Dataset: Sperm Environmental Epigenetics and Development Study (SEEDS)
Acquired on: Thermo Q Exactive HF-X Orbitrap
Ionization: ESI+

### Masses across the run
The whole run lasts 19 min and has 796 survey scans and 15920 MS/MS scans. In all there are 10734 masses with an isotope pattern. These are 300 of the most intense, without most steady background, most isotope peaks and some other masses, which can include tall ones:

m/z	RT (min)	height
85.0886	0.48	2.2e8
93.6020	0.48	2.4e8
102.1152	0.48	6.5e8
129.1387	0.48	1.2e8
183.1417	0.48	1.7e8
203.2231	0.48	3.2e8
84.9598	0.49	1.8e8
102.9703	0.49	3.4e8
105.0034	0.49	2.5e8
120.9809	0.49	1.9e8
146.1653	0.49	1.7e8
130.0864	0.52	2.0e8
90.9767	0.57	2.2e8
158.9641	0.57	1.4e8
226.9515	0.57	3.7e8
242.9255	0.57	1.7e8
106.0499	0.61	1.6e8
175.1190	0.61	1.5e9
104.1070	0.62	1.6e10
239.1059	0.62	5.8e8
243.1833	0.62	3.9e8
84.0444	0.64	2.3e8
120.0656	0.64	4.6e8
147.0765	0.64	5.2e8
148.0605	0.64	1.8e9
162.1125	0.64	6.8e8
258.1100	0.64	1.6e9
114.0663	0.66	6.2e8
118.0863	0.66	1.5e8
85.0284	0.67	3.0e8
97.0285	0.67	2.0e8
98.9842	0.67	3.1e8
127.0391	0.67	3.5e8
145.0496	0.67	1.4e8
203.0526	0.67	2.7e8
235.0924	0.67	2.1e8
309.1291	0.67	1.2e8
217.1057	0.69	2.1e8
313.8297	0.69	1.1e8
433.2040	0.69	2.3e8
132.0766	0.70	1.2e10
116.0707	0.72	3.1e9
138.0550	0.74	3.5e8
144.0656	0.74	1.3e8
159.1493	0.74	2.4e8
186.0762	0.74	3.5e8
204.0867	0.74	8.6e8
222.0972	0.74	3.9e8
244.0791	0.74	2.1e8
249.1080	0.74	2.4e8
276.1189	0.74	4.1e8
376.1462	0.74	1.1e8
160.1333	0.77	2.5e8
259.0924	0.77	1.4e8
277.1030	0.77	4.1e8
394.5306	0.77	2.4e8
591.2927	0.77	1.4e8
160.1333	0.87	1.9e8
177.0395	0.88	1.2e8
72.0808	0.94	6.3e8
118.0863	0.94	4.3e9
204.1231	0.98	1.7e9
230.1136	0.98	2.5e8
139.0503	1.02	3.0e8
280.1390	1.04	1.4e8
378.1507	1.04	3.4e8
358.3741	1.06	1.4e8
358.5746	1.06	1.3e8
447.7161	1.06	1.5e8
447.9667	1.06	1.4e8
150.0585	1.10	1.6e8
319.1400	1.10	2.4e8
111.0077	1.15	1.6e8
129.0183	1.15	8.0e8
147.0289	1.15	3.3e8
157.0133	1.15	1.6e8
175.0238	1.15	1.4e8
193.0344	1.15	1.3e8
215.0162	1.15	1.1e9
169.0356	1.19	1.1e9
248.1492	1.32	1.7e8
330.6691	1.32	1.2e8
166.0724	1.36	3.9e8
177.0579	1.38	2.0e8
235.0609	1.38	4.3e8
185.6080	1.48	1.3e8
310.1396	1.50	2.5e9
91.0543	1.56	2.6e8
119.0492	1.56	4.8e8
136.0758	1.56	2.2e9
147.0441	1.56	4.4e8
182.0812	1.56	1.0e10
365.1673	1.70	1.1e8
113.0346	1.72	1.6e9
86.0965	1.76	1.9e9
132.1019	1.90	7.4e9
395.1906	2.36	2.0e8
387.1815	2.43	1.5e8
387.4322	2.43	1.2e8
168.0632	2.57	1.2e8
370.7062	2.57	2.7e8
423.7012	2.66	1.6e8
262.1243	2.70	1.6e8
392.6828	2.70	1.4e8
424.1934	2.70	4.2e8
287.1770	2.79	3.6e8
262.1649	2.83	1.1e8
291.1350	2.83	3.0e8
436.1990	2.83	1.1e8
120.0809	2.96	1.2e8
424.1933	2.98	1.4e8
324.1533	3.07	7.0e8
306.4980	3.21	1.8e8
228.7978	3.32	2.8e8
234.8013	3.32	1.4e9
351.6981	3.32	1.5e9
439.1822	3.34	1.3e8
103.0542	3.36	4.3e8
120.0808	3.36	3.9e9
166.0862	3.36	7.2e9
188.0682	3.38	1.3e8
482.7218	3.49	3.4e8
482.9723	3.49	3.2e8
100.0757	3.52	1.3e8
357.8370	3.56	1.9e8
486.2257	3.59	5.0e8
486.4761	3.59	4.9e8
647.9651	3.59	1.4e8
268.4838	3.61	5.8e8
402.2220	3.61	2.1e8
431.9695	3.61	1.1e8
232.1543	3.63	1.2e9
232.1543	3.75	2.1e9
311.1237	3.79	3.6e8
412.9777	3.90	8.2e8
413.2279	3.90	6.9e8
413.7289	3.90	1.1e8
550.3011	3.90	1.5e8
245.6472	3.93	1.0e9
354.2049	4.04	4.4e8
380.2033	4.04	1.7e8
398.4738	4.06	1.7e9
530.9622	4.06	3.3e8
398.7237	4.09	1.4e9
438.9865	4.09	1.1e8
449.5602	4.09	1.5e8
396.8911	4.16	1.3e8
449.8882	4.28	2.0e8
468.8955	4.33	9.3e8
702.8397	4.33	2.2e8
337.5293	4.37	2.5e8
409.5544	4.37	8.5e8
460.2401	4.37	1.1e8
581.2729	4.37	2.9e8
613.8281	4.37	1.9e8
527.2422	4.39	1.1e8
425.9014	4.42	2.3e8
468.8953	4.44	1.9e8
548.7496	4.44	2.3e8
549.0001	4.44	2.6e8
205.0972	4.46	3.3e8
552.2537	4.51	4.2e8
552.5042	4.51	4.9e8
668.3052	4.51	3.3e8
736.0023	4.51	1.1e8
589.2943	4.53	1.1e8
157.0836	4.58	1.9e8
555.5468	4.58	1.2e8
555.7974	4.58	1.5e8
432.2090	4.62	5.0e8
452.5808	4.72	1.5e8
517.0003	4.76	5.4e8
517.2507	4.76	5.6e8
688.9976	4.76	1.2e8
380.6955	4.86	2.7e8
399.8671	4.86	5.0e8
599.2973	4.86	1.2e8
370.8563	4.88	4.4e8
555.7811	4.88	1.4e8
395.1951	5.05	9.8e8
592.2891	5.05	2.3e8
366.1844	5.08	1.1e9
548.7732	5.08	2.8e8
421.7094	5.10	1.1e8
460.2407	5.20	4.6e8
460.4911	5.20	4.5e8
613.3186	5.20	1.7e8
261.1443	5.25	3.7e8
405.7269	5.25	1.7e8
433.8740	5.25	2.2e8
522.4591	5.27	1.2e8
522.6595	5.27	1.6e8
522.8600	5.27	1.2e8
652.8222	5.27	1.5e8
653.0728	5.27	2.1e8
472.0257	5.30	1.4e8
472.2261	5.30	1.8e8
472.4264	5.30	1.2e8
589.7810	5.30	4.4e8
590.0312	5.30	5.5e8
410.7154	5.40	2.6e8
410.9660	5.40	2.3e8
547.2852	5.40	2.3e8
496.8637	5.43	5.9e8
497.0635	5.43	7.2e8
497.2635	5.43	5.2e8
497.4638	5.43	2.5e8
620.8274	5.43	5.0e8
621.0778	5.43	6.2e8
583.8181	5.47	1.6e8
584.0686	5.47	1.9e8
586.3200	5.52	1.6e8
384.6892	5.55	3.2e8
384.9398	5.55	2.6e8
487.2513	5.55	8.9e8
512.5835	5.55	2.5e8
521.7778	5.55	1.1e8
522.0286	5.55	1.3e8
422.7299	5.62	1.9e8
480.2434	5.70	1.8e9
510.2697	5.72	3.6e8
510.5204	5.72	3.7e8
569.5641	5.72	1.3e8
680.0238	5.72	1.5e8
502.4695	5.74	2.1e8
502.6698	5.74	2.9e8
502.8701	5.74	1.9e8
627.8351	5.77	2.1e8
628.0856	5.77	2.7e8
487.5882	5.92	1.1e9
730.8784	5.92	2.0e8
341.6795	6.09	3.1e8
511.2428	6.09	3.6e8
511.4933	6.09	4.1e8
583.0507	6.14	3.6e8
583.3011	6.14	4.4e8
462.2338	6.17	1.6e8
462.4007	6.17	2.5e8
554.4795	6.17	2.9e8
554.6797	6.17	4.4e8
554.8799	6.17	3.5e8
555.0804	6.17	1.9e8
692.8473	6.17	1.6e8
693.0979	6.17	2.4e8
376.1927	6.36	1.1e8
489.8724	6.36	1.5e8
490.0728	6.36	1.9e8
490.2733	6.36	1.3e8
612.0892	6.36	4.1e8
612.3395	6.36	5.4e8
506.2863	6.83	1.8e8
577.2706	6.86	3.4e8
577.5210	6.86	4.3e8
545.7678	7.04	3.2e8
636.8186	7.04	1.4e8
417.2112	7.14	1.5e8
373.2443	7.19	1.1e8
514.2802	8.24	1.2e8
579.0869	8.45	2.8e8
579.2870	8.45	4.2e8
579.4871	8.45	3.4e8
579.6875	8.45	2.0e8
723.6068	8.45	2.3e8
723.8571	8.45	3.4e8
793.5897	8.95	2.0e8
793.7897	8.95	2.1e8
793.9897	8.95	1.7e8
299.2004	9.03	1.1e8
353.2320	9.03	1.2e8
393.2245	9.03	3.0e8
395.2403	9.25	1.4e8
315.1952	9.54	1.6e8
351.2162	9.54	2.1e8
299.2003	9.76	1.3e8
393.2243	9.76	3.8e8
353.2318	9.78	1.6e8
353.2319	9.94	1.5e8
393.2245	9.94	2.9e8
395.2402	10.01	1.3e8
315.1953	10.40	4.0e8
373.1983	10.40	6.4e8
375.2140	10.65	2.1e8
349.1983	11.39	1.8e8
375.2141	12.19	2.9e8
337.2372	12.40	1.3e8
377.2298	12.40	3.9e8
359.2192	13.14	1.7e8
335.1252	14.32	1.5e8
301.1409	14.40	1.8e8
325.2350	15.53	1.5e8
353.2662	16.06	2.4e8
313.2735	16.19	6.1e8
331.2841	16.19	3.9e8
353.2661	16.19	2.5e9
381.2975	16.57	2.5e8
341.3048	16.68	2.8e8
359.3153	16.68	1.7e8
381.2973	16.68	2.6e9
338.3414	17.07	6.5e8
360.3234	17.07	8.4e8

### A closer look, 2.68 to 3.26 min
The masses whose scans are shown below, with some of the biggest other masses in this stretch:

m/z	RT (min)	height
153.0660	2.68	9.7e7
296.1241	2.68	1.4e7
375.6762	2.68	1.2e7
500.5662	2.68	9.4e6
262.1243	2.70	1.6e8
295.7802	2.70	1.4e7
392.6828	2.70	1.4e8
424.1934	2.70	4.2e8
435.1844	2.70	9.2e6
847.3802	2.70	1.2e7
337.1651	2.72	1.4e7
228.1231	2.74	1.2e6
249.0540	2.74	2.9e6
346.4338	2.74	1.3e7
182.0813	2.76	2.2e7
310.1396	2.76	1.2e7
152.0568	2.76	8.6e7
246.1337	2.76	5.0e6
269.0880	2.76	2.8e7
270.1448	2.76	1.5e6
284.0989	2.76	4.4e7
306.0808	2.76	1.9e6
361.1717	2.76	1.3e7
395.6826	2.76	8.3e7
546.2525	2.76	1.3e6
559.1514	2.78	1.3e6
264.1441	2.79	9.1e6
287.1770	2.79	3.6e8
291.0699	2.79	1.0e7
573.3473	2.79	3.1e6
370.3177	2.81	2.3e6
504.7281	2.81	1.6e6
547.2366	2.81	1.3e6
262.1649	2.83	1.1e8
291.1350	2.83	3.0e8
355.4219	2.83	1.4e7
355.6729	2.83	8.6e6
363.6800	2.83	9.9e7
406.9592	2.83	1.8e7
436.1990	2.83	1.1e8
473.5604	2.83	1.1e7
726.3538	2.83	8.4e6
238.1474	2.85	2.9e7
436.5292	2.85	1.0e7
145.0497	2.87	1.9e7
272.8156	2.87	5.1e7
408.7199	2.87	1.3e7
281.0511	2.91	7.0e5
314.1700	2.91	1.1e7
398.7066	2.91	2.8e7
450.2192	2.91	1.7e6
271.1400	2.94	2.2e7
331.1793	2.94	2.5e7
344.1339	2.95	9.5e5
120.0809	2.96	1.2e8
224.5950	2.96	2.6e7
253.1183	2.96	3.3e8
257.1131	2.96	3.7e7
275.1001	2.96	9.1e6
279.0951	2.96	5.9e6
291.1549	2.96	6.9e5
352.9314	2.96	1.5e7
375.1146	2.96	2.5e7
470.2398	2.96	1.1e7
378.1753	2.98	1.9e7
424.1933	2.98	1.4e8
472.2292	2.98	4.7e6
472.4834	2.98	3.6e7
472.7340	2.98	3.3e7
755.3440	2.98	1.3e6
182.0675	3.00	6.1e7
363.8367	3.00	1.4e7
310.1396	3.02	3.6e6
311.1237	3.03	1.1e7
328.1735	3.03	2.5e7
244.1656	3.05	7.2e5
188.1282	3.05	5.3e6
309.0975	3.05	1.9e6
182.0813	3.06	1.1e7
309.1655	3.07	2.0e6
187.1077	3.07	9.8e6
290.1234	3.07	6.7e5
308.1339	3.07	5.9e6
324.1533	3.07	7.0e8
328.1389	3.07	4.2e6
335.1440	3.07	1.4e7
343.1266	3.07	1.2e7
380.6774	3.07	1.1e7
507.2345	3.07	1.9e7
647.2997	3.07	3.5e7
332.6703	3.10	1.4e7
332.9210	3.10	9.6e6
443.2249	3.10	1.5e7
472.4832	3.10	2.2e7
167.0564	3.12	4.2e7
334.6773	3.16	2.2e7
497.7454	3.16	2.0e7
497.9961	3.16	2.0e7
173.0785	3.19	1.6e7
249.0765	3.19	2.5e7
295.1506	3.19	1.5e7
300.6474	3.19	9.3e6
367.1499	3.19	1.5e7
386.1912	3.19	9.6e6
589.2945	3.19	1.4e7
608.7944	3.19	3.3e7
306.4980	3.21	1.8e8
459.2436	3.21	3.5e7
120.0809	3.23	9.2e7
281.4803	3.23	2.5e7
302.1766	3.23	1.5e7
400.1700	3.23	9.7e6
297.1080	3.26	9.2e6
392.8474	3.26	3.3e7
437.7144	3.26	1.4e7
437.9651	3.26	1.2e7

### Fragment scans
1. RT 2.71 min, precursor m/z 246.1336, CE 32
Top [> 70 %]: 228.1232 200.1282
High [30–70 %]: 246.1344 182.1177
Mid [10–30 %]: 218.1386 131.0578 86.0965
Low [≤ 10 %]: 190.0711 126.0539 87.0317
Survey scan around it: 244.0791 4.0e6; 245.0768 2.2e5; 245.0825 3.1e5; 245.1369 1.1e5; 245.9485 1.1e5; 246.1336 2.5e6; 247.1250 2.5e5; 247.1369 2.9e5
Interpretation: The ion is C11H20NO5+. (p = 1.00)

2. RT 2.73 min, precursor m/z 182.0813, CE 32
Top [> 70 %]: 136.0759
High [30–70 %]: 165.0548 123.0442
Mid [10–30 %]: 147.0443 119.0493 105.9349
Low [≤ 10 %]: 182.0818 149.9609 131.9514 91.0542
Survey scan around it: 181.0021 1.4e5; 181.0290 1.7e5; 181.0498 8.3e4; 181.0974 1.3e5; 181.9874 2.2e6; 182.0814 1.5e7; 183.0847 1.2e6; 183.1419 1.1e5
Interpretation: Tyrosine, C9H11NO3, [M+H]+, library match (level 2). SMILES c1cc(O)ccc1CC(N)C(=O)O No standard was run, so an isomer is possible.

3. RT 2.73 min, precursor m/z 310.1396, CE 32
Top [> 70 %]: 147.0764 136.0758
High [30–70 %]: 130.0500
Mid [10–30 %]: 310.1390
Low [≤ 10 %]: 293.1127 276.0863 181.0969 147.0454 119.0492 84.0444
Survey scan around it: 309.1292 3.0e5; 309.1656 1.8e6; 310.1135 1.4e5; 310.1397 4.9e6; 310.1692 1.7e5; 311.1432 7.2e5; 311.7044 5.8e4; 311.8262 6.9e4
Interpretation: The ion is C14H20N3O5+. May be an in-source fragment. (p = 1.00)

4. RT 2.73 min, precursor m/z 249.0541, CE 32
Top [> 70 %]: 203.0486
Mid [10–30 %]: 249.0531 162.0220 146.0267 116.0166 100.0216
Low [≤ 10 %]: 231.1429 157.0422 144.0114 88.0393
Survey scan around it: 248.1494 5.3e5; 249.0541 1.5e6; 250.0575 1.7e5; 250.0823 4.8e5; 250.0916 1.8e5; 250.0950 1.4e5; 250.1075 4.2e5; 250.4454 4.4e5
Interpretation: Ion C8H13N2O5S+, likely [M+H]+ of C8H12N2O5S; structure open. (p = 0.97).
Structure candidates for C8H12N2O5S [M+H]+, most likely first: 0.17 CC1(C(=O)O)NC(C(=O)NCC(=O)O)CS1 (in silico) | 0.03 O=C(O)CNC(=O)C1CSCC(C(=O)O)N1 (in silico) | 0.80 not listed

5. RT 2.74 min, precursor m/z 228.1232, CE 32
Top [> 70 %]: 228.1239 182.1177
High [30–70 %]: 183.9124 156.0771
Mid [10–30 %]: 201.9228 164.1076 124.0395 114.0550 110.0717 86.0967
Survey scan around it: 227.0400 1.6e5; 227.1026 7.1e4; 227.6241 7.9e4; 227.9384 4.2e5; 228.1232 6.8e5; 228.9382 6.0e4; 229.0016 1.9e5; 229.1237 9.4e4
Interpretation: Comes out with scan 1, whose fragments include this mass, so it may be a piece broken off in the ion source. Without that clue: The ion is C11H18NO4+. This ion alone may not settle the call. (p = 0.93)

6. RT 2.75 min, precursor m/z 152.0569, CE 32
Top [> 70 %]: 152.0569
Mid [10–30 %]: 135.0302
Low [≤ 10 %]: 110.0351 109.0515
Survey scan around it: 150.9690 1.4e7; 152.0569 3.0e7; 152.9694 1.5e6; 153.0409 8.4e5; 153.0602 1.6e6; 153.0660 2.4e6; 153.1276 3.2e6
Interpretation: The ion is C5H6N5O+. (p = 1.00)

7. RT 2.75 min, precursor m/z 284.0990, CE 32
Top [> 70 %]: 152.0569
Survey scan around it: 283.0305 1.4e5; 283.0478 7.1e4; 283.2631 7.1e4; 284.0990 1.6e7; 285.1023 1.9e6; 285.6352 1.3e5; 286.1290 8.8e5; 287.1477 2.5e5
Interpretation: Ion C10H14N5O5+, likely [M+H]+ of C10H13N5O5; structure open. (p = 0.97).
Structure candidates for C10H13N5O5 [M+H]+, most likely first: 0.28 Guanosine, Nc1nc2c(ncn2C2OC(CO)C(O)C2O)c(=O)[nH]1 | 0.04 Crotonoside, Nc1nc(O)nc2c1ncn2C1OC(CO)C(O)C1O | 0.68 not listed

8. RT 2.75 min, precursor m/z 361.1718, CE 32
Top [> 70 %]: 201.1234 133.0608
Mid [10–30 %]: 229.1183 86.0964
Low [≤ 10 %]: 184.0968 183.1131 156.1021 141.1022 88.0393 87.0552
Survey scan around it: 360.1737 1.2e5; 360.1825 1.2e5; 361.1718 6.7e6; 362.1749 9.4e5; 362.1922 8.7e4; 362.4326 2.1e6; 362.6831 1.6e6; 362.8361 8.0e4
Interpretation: Ion C14H25N4O7+, likely [M+H]+ of C14H24N4O7; structure open. (p = 1.00).
Structure candidates for C14H24N4O7 [M+H]+, most likely first: 0.15 Asp-Leu-Asn, CC(C)CC(NC(=O)C(N)CC(=O)O)C(=O)NC(CC(N)=O)C(=O)O | 0.85 not listed

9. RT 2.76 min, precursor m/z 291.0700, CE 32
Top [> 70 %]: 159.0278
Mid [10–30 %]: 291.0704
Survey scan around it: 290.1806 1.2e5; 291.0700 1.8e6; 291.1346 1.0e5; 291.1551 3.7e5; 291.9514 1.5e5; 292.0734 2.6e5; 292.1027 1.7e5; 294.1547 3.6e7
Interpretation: Precursor loses C5H8O4 to 159.0278. Tentatively Inosine, O=c1nc[nH]c2c1ncn2C1OC(CO)C(O)C1O (C10H12N4O5, [M+Na]+). (p = 0.55).
Structure candidates for C10H12N4O5 [M+Na]+, most likely first: 0.55 Inosine, O=c1nc[nH]c2c1ncn2C1OC(CO)C(O)C1O | 0.05 O=C1N=CN=C2C1C=NN2C1OC(CO)C(O)C1O | 0.40 not listed

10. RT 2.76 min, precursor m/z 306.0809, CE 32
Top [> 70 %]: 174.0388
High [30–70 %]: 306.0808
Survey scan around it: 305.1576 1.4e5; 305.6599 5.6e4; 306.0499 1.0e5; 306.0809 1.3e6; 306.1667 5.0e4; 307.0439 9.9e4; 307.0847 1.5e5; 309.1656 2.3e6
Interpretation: Comes out with scan 7, and together they fit one molecule, C10H13N5O5, as [M+H]+ there and [M+Na]+ here. Precursor loses C5H8O4 to 174.0388. [M+Na]+ of C10H13N5O5; a weak lead is Guanosine, Nc1nc2c(ncn2C2OC(CO)C(O)C2O)c(=O)[nH]1 or something close to it. (p = 0.52).
Structure candidates for C10H13N5O5 [M+Na]+, most likely first: 0.48 Guanosine, Nc1nc2c(ncn2C2OC(CO)C(O)C2O)c(=O)[nH]1 | 0.04 Crotonoside, Nc1nc(O)nc2c1ncn2C1OC(CO)C(O)C1O | 0.48 not listed

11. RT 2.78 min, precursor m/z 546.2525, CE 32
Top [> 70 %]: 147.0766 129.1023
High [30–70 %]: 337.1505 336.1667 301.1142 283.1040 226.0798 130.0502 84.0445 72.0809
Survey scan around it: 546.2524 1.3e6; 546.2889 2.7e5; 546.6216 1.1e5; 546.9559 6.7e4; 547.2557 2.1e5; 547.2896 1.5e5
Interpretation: Fragments with one fitting formula: 147.0766 C5H11N2O3+, 130.0502 C5H8NO3+, 129.1023 C6H13N2O+, 84.0445 C4H6NO+, 72.0809 C4H10N+. Possible markers: 84.0445 (glutamate or glutamine fragment).

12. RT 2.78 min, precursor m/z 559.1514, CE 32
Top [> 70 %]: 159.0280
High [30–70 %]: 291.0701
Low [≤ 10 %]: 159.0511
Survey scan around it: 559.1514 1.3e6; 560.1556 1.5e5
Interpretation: The ion is C20H24N8NaO10+. This scan alone may not settle the call. (p = 0.97)

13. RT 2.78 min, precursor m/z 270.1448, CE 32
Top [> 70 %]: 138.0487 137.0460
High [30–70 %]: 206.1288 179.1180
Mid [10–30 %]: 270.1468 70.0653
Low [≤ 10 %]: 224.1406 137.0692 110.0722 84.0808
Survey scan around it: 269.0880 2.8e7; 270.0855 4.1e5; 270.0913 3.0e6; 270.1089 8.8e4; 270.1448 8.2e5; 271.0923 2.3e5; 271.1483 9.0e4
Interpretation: Precursor loses CH2O2 + H2O to 206.1288. Tentative composition C12H20N3O4+. The spectrum may be mixed.

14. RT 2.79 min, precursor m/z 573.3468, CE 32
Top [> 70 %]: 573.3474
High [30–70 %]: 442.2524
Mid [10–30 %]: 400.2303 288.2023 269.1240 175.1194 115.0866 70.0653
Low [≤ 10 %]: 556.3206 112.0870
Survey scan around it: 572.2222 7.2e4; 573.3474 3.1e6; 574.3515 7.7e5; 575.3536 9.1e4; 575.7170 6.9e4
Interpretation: Precursor loses NH3 to 556.3206. Fragments with one fitting formula: 115.0866 C5H11N2O+, 112.0870 C5H10N3+, 70.0653 C4H8N+. Possible markers: 70.0653 (proline immonium).

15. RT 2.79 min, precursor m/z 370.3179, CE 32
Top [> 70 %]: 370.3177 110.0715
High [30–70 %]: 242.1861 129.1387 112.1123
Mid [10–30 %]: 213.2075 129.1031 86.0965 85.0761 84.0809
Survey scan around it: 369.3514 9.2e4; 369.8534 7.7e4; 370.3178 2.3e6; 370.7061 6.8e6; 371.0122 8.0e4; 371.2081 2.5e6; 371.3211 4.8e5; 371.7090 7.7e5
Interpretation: Fragments with one fitting formula: 129.1387 C7H17N2+, 112.1123 C7H14N+, 110.0715 C5H8N3+, 86.0965 C5H12N+, 85.0761 C4H9N2+. Possible markers: 110.0715 (histidine immonium), 86.0965 (leucine or isoleucine immonium). Tentative formulas, best first: C19H40N5O2+ 0.40. The spectrum may be mixed.

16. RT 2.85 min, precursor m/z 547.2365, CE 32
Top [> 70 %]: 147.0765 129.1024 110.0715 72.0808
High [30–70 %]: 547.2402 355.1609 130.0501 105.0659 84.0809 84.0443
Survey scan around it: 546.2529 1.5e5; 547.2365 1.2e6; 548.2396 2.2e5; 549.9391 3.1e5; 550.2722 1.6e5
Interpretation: Ion C21H35N6O11+, likely [M+H]+ of C21H34N6O11; structure open. This scan alone may not settle the call. (p = 0.88).
Structure candidates for C21H34N6O11 [M+H]+, most likely first: 0.11 CC(C)C(NC(=O)CNC(=O)C(CC(=O)O)NC(=O)C(N)CCC(=O)O)C(=O)NC(CCC(N)=O)C(=O)O (in silico) | 0.89 not listed

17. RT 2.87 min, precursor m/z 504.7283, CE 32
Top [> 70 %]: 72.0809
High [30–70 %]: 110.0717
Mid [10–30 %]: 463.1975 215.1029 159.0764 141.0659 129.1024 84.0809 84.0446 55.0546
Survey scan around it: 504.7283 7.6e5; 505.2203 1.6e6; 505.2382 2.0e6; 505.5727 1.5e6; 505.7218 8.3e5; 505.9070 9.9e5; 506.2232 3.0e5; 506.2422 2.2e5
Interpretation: Fragments with one fitting formula: 159.0764 C6H11N2O3+, 129.1024 C6H13N2O+, 110.0717 C5H8N3+, 84.0809 C5H10N+, 72.0809 C4H10N+. Possible markers: 110.0717 (histidine immonium), 84.0809 (lysine or pipecolate immonium). The spectrum may be mixed.

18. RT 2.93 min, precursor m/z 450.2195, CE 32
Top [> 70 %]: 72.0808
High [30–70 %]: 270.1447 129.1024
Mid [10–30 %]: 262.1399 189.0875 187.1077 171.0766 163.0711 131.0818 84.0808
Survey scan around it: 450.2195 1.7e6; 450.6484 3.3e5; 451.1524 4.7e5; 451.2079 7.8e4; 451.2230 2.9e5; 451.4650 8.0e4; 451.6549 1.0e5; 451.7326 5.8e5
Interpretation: Ion C17H32N5O9+, likely [M+H]+ of C17H31N5O9; structure open. This scan alone may not settle the call. (p = 0.93)

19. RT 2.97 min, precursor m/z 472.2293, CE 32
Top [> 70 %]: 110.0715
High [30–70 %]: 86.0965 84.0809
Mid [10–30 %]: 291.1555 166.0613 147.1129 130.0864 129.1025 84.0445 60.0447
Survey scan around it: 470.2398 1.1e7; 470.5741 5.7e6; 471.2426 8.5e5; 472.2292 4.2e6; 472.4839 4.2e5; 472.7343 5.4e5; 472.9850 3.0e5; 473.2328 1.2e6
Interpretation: Fragments with one fitting formula: 129.1025 C6H13N2O+, 110.0715 C5H8N3+, 86.0965 C5H12N+, 84.0809 C5H10N+, 84.0445 C4H6NO+. Possible markers: 110.0715 (histidine immonium), 86.0965 (leucine or isoleucine immonium), 84.0809 (lysine or pipecolate immonium).

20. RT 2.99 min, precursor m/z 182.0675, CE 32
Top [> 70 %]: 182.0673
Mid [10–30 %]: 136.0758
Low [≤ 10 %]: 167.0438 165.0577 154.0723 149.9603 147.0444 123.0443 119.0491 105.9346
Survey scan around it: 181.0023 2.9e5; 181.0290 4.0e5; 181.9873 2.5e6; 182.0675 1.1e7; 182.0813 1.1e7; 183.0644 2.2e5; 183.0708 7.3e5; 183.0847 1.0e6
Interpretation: The ion is C6H8N5O2+. This scan alone may not settle the call. The spectrum may be mixed.

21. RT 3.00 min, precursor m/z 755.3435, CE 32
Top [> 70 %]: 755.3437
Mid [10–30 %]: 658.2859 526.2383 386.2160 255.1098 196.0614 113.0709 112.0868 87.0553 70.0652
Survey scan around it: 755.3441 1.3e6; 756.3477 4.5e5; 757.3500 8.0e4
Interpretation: Fragments with one fitting formula: 113.0709 C5H9N2O+, 112.0868 C5H10N3+, 87.0553 C3H7N2O+, 70.0652 C4H8N+. Possible markers: 70.0652 (proline immonium).

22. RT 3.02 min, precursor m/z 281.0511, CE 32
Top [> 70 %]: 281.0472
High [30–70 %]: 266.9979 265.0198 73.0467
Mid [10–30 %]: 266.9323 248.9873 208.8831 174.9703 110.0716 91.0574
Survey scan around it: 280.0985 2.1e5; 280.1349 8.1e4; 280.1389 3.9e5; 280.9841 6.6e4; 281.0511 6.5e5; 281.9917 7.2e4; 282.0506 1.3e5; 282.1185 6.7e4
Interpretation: Likely siloxane background ion. (p = 0.95)

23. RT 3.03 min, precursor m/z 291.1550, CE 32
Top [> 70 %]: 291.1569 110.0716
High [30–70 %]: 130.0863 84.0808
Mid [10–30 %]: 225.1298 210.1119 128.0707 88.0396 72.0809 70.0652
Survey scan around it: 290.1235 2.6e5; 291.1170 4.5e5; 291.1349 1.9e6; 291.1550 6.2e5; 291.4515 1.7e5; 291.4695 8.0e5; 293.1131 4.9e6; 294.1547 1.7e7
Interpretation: The ion is C12H23N2O6+. This ion alone may not settle the call. (p = 0.96) The spectrum may be mixed.

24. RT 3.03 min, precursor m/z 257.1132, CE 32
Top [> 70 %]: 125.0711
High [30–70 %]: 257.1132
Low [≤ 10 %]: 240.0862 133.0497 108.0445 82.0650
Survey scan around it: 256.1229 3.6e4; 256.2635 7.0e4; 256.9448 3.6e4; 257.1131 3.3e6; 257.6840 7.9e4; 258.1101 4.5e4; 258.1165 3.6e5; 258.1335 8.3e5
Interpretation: Precursor loses C5H8O4 to 125.0711. Tentatively 1-(beta-Ribofuranosyl)-1,4-dihydronicotinamide, NC(=O)C1=CN(C2OC(CO)C(O)C2O)C=CC1 (C11H16N2O5, [M+H]+). (p = 0.55).
Structure candidates for C11H16N2O5 [M+H]+, most likely first: 0.55 1-(beta-Ribofuranosyl)-1,4-dihydronicotinamide, NC(=O)C1=CN(C2OC(CO)C(O)C2O)C=CC1 | 0.03 NC(=O)C1=CN(C2(O)COC(CO)C2O)C=CC1 | 0.42 not listed

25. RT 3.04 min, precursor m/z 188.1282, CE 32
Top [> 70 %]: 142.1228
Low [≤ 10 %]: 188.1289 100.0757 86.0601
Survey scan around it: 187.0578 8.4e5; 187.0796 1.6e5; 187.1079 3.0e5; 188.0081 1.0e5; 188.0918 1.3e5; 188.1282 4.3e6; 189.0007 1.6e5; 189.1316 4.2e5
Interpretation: Precursor loses CH2O2 to 142.1228. Ion C9H18NO3+, likely [M+H]+ of C9H17NO3; structure open. (p = 0.74)

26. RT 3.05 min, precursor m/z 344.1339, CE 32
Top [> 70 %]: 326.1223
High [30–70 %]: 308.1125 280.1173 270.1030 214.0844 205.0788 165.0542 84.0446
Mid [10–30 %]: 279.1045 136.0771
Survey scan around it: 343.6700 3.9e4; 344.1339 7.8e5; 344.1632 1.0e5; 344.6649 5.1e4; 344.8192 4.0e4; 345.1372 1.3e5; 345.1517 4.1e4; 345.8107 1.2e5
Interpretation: Precursor loses 2 H2O to 308.1125, CH2O2 + H2O to 280.1173. The ion is C15H22NO8+. (p = 0.97)

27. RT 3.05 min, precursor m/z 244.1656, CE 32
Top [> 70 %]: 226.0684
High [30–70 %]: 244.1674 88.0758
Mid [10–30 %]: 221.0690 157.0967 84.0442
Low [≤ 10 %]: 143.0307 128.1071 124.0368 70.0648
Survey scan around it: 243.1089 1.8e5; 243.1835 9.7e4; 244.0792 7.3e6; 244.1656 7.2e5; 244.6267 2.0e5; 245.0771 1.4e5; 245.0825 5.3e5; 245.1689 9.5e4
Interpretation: Tentative composition C11H22N3O3+. The call may need more than this one scan. The spectrum may be mixed.

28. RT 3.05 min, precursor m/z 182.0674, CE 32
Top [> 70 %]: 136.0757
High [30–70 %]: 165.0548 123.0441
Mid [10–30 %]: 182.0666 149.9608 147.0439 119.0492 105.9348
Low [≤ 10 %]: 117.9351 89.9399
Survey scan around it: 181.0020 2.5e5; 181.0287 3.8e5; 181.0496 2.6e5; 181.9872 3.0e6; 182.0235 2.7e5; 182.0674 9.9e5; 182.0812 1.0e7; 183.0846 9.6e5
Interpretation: The ion is C6H8N5O2+. This scan alone may not settle the call. The spectrum may be mixed.

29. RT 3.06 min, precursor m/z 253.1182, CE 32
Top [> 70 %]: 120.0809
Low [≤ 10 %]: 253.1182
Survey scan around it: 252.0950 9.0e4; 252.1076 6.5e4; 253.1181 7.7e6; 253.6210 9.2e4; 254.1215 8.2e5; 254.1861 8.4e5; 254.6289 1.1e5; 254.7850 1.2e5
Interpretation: [M+H]+ of C12H16N2O4; probably H-Phe-Ser-OH, NC(Cc1ccccc1)C(=O)NC(CO)C(=O)O or a near isomer. (p = 0.79)

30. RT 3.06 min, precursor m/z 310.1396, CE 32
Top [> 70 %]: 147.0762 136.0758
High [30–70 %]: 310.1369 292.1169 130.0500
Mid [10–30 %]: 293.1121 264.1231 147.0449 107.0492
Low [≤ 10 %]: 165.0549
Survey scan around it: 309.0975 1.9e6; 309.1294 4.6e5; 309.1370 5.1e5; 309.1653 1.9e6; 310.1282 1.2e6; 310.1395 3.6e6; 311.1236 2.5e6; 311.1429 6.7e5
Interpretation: [M+H]+ of C14H19N3O5; probably tyrosylglutamine, NC(=O)CCC(NC(=O)C(N)Cc1ccc(O)cc1)C(=O)O or a near isomer. (p = 0.74)

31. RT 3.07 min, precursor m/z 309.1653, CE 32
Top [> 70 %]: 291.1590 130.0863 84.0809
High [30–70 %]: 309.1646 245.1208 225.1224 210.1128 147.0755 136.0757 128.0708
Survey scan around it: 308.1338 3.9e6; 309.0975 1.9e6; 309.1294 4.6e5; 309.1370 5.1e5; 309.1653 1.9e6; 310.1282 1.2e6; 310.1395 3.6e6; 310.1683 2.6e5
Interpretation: Ion C12H25N2O7+, likely [M+H]+ of C12H24N2O7; structure open. The spectrum may be mixed.

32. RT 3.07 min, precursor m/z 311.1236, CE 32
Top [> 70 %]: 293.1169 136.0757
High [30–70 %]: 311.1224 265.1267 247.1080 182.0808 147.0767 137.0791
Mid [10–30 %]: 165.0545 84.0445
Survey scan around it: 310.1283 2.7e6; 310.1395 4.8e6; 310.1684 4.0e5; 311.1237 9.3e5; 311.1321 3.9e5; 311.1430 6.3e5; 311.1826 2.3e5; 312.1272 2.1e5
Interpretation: Precursor loses CH2O2 + H2O to 247.1080, C5H7NO3 to 182.0808. [M+H]+ of C14H18N2O6; probably alpha-Glutamyl-Tyrosine, NC(CCC(=O)O)C(=O)NC(Cc1ccc(O)cc1)C(=O)O or a near isomer. (p = 0.82) The spectrum may be mixed.
Structure candidates for C14H18N2O6 [M+H]+, most likely first: 0.13 alpha-Glutamyl-Tyrosine, NC(CCC(=O)O)C(=O)NC(Cc1ccc(O)cc1)C(=O)O | 0.87 not listed

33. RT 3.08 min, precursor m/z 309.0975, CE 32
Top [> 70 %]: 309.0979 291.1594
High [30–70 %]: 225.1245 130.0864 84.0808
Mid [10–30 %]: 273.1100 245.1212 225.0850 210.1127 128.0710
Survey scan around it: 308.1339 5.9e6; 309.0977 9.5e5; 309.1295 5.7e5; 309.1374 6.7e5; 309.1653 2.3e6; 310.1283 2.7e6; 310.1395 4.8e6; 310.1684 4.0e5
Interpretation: Fragments with one fitting formula: 130.0864 C6H12NO2+, 128.0710 C6H10NO2+, 84.0808 C5H10N+. Possible markers: 84.0808 (lysine or pipecolate immonium). The spectrum may be mixed.

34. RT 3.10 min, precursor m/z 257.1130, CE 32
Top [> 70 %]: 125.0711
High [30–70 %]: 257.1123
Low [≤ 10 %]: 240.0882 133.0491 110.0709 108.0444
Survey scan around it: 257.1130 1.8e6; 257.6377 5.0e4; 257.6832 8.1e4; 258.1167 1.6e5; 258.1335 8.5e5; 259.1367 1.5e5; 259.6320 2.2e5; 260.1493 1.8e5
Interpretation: The ion is C11H17N2O5+. (p = 1.00)

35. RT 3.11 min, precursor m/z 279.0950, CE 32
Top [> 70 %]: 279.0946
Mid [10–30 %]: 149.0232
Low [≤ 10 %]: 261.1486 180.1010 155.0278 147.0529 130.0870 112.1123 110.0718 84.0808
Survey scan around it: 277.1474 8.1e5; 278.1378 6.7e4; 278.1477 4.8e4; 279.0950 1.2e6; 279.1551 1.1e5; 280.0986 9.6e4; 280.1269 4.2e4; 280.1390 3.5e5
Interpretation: Appears at about the same time as scan 24, and the two masses fit one molecule, C11H16N2O5, as [M+H]+ there and [M+Na]+ here. That would make the ion C11H16N2NaO5+.
Structure candidates for C11H16N2O5 [M+Na]+, most likely first: 0.33 1-(beta-Ribofuranosyl)-1,4-dihydronicotinamide, NC(=O)C1=CN(C2OC(CO)C(O)C2O)C=CC1 | 0.09 O=C(NC1OC(CO)C(O)C1O)C1C=CC=NC1 | 0.06 C=C1NC(=O)C(C)=CN1C1OC(CO)C(O)C1O | 0.52 not listed

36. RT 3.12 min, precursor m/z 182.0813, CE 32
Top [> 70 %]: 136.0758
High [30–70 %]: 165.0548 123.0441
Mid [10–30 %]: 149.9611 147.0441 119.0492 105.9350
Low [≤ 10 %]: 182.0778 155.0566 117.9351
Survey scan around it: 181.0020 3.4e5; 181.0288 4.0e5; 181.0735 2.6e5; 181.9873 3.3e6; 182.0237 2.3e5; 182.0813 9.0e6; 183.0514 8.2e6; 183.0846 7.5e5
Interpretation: C9H11NO3, seen as [M+H]+; assigned to Tyrosine, NC(Cc1ccc(O)cc1)C(=O)O. (p = 1.00).
Structure candidates for C9H11NO3 [M+H]+, most likely first: 1.00 Tyrosine, NC(Cc1ccc(O)cc1)C(=O)O | 0.00 not listed

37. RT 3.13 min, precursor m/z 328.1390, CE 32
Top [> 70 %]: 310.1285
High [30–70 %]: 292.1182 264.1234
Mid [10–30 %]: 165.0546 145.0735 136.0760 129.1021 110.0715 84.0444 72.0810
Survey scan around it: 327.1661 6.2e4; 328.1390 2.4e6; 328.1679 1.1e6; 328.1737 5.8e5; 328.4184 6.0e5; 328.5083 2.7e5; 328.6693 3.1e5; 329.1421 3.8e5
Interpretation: Ion C15H22NO7+, likely [M+H]+ of C15H21NO7; structure open. (p = 0.99)

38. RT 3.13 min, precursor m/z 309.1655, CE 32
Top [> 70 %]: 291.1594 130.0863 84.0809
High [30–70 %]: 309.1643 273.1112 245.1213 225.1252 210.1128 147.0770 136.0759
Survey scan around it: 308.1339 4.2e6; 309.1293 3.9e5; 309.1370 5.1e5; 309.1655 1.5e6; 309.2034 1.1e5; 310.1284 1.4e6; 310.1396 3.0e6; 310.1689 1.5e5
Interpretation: Ion C12H25N2O7+, likely [M+H]+ of C12H24N2O7; structure open. (p = 0.95).
Structure candidates for C12H24N2O7 [M+H]+, most likely first: 0.21 fructosyl-lysine, NC(CCCCNCC(=O)C(O)C(O)C(O)CO)C(=O)O | 0.03 NCCCCC(NCC1(O)OC(CO)C(O)C1O)C(=O)O | 0.76 not listed

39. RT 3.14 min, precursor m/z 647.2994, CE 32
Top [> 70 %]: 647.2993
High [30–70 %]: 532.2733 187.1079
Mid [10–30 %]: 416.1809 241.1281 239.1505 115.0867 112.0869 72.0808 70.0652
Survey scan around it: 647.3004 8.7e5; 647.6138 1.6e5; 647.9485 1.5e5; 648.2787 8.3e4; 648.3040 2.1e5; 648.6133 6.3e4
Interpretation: Ion C25H43N8O12+, likely [M+H]+ of C25H42N8O12; structure open. (p = 0.99).
Structure candidates for C25H42N8O12 [M+H]+, most likely first: 0.20 CC(C)C(NC(=O)C(N)CC(=O)O)C(=O)NC(CCCNC(=N)N)C(=O)NC(CCC(=O)O)C(=O)NC(CCC(=O)O)C(=O)O (in silico) | 0.80 not listed

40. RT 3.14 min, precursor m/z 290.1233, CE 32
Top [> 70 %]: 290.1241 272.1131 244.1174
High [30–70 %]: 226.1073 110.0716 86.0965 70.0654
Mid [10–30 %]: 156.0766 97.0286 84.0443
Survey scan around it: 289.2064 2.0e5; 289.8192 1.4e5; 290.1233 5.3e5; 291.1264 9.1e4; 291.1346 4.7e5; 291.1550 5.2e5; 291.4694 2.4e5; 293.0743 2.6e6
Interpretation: The ion is C12H20NO7+. (p = 1.00)

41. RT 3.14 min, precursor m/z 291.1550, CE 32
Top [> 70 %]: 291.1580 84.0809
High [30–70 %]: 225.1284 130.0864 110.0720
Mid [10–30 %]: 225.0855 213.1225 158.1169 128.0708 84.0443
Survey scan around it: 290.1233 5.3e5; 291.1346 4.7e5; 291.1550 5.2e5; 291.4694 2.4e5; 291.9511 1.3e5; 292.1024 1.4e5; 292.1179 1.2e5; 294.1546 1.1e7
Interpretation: Fragments with one fitting formula: 130.0864 C6H12NO2+, 128.0708 C6H10NO2+, 84.0809 C5H10N+, 84.0443 C4H6NO+. Possible markers: 84.0809 (lysine or pipecolate immonium), 84.0443 (glutamate or glutamine fragment). The spectrum may be mixed.

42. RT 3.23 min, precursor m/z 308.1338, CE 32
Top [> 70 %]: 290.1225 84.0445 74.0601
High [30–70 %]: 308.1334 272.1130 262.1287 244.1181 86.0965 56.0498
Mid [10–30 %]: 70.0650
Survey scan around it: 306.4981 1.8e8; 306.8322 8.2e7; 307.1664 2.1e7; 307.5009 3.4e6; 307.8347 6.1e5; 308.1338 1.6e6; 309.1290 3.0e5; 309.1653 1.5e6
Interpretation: Precursor loses H2O to 290.1225, 2 H2O to 272.1130, CH2O2 to 262.1287, CH2O2 + H2O to 244.1181. Ion C12H22NO8+, likely [M+H]+ of C12H21NO8; structure open. (p = 0.86) The spectrum may be mixed.
Structure candidates for C12H21NO8 [M+H]+, most likely first: 0.05 CC(C)CC(NC(=O)C1OC(O)C(O)C(O)C1O)C(=O)O (in silico) | 0.05 CC(C)CC(NC(=O)C(O)C(O)C(O)C(O)C=O)C(=O)O (in silico) | 0.90 not listed

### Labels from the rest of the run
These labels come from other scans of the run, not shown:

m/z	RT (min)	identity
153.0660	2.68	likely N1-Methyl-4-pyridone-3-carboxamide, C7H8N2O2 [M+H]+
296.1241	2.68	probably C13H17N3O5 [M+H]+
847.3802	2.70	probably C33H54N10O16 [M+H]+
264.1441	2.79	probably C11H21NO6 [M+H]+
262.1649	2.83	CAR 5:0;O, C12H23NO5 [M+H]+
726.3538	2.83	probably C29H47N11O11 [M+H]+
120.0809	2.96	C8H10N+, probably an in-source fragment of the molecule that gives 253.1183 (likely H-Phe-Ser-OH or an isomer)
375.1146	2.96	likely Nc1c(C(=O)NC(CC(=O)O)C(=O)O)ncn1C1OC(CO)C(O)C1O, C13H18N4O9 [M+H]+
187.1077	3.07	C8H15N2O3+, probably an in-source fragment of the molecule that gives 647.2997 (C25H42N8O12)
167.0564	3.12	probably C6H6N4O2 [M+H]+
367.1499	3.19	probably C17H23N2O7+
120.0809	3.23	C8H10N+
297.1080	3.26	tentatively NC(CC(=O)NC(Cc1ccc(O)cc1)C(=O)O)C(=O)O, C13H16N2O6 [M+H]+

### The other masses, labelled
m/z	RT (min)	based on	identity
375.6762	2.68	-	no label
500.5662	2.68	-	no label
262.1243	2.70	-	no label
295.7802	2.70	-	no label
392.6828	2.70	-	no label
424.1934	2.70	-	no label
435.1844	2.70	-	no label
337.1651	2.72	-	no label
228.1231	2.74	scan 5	probably C11H18NO4+
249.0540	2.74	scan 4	probably C8H12N2O5S [M+H]+
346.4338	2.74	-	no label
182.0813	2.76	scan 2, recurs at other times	putatively Tyrosine, C9H11NO3 [M+H]+ (perhaps background, or a peak's tail)
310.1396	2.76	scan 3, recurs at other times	C14H20N3O5+ (perhaps background, or a peak's tail)
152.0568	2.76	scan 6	C5H6N5O+
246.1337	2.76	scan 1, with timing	probably [M+H-H2O]+ of the molecule that gives 264.1441 (C11H21NO6)
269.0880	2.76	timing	probably [M+H]+ of the molecule that gives 291.0699 (tentatively Inosine)
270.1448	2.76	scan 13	tentatively C12H20N3O4+ (the spectrum may be mixed)
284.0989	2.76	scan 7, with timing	probably [M+H]+ of the molecule that gives 306.0808 (tentatively Guanosine or an isomer)
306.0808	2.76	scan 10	tentatively Guanosine or an isomer, C10H13N5O5 [M+Na]+
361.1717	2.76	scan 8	probably C14H24N4O7 [M+H]+
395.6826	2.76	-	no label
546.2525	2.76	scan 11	no label
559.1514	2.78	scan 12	probably C20H24N8NaO10+
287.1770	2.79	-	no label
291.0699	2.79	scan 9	tentatively Inosine, C10H12N4O5 [M+Na]+
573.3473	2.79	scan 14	no label
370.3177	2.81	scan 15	no label
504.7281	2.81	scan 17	no label
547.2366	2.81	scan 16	probably C21H34N6O11 [M+H]+
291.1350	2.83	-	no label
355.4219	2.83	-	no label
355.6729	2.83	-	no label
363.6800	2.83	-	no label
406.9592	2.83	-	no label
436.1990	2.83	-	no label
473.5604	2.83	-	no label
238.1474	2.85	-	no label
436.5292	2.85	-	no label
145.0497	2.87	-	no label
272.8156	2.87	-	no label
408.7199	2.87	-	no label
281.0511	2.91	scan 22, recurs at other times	probably a siloxane background ion (perhaps background, or a peak's tail)
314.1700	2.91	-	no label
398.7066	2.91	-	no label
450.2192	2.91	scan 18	probably C17H31N5O9 [M+H]+
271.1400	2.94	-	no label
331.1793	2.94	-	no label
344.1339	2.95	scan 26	C15H22NO8+
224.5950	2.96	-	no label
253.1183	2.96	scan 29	likely H-Phe-Ser-OH or an isomer, C12H16N2O4 [M+H]+
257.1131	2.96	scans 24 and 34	tentatively 1-(beta-Ribofuranosyl)-1,4-dihydronicotinamide, C11H16N2O5 [M+H]+
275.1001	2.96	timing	probably [M+Na]+ of the molecule that gives 253.1183 (likely H-Phe-Ser-OH or an isomer)
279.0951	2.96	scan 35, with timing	probably [M+Na]+ of the molecule that gives 257.1131 (C11H16N2O5)
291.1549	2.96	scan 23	probably C12H23N2O6+ (the spectrum may be mixed)
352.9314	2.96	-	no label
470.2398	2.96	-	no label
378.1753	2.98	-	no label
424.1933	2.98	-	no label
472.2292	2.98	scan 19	no label
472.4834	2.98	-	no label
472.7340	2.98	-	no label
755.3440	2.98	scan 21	no label
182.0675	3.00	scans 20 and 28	probably C6H8N5O2+ (the spectrum may be mixed)
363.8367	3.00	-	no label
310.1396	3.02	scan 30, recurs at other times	likely tyrosylglutamine or an isomer, C14H19N3O5 [M+H]+ (perhaps background, or a peak's tail)
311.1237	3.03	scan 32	likely alpha-Glutamyl-Tyrosine or an isomer, C14H18N2O6 [M+H]+ (the spectrum may be mixed)
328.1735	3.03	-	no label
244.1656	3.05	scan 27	tentatively C11H22N3O3+ (the spectrum may be mixed)
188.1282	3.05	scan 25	probably C9H17NO3 [M+H]+
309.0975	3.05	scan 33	no label
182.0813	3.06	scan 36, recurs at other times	Tyrosine, C9H11NO3 [M+H]+ (perhaps background, or a peak's tail)
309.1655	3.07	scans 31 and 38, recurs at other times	probably C12H24N2O7 [M+H]+ (the spectrum may be mixed) (perhaps background, or a peak's tail)
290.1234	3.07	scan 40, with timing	probably [M+H-H2O]+ of the molecule that gives 308.1339 (C12H21NO8)
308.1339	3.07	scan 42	probably C12H21NO8 [M+H]+ (the spectrum may be mixed)
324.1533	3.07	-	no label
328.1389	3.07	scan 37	probably C15H21NO7 [M+H]+
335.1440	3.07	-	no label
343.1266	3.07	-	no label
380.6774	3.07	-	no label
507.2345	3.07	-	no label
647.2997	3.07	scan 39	probably C25H42N8O12 [M+H]+
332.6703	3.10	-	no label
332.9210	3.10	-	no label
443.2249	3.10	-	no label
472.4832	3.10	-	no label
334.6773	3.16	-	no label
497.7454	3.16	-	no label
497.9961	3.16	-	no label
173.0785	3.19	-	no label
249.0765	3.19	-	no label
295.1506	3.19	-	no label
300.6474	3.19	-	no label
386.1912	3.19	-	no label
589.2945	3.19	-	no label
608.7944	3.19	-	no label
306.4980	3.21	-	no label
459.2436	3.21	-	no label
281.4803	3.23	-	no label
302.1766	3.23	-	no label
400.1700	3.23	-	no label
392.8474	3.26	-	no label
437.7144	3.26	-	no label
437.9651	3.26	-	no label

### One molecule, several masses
- At 2.76 min, 2 masses probably come from one molecule, tentatively Guanosine or an isomer (C10H13N5O5): 306.0808 [M+Na]+ and 284.0989 [M+H]+.
- At 2.79 min, 2 masses probably come from one molecule, tentatively Inosine (C10H12N4O5): 291.0699 [M+Na]+ and 269.0880 [M+H]+.
- At 2.79 min, 2 masses probably come from one molecule, C11H21NO6: 264.1441 [M+H]+ and 246.1337 [M+H-H2O]+.
- At 2.96 min, 3 masses probably come from one molecule, likely H-Phe-Ser-OH or an isomer (C12H16N2O4): 253.1183 [M+H]+, 275.1001 [M+Na]+ and 120.0809 fragment.
- At 2.96 min, 2 masses probably come from one molecule, tentatively 1-(beta-Ribofuranosyl)-1,4-dihydronicotinamide (C11H16N2O5): 257.1131 [M+H]+ and 279.0951 [M+Na]+.
- At 3.07 min, 2 masses probably come from one molecule, C25H42N8O12: 647.2997 [M+H]+ and 187.1077 fragment.
- At 3.07 min, 2 masses probably come from one molecule, C12H21NO8: 308.1339 [M+H]+ and 290.1234 [M+H-H2O]+.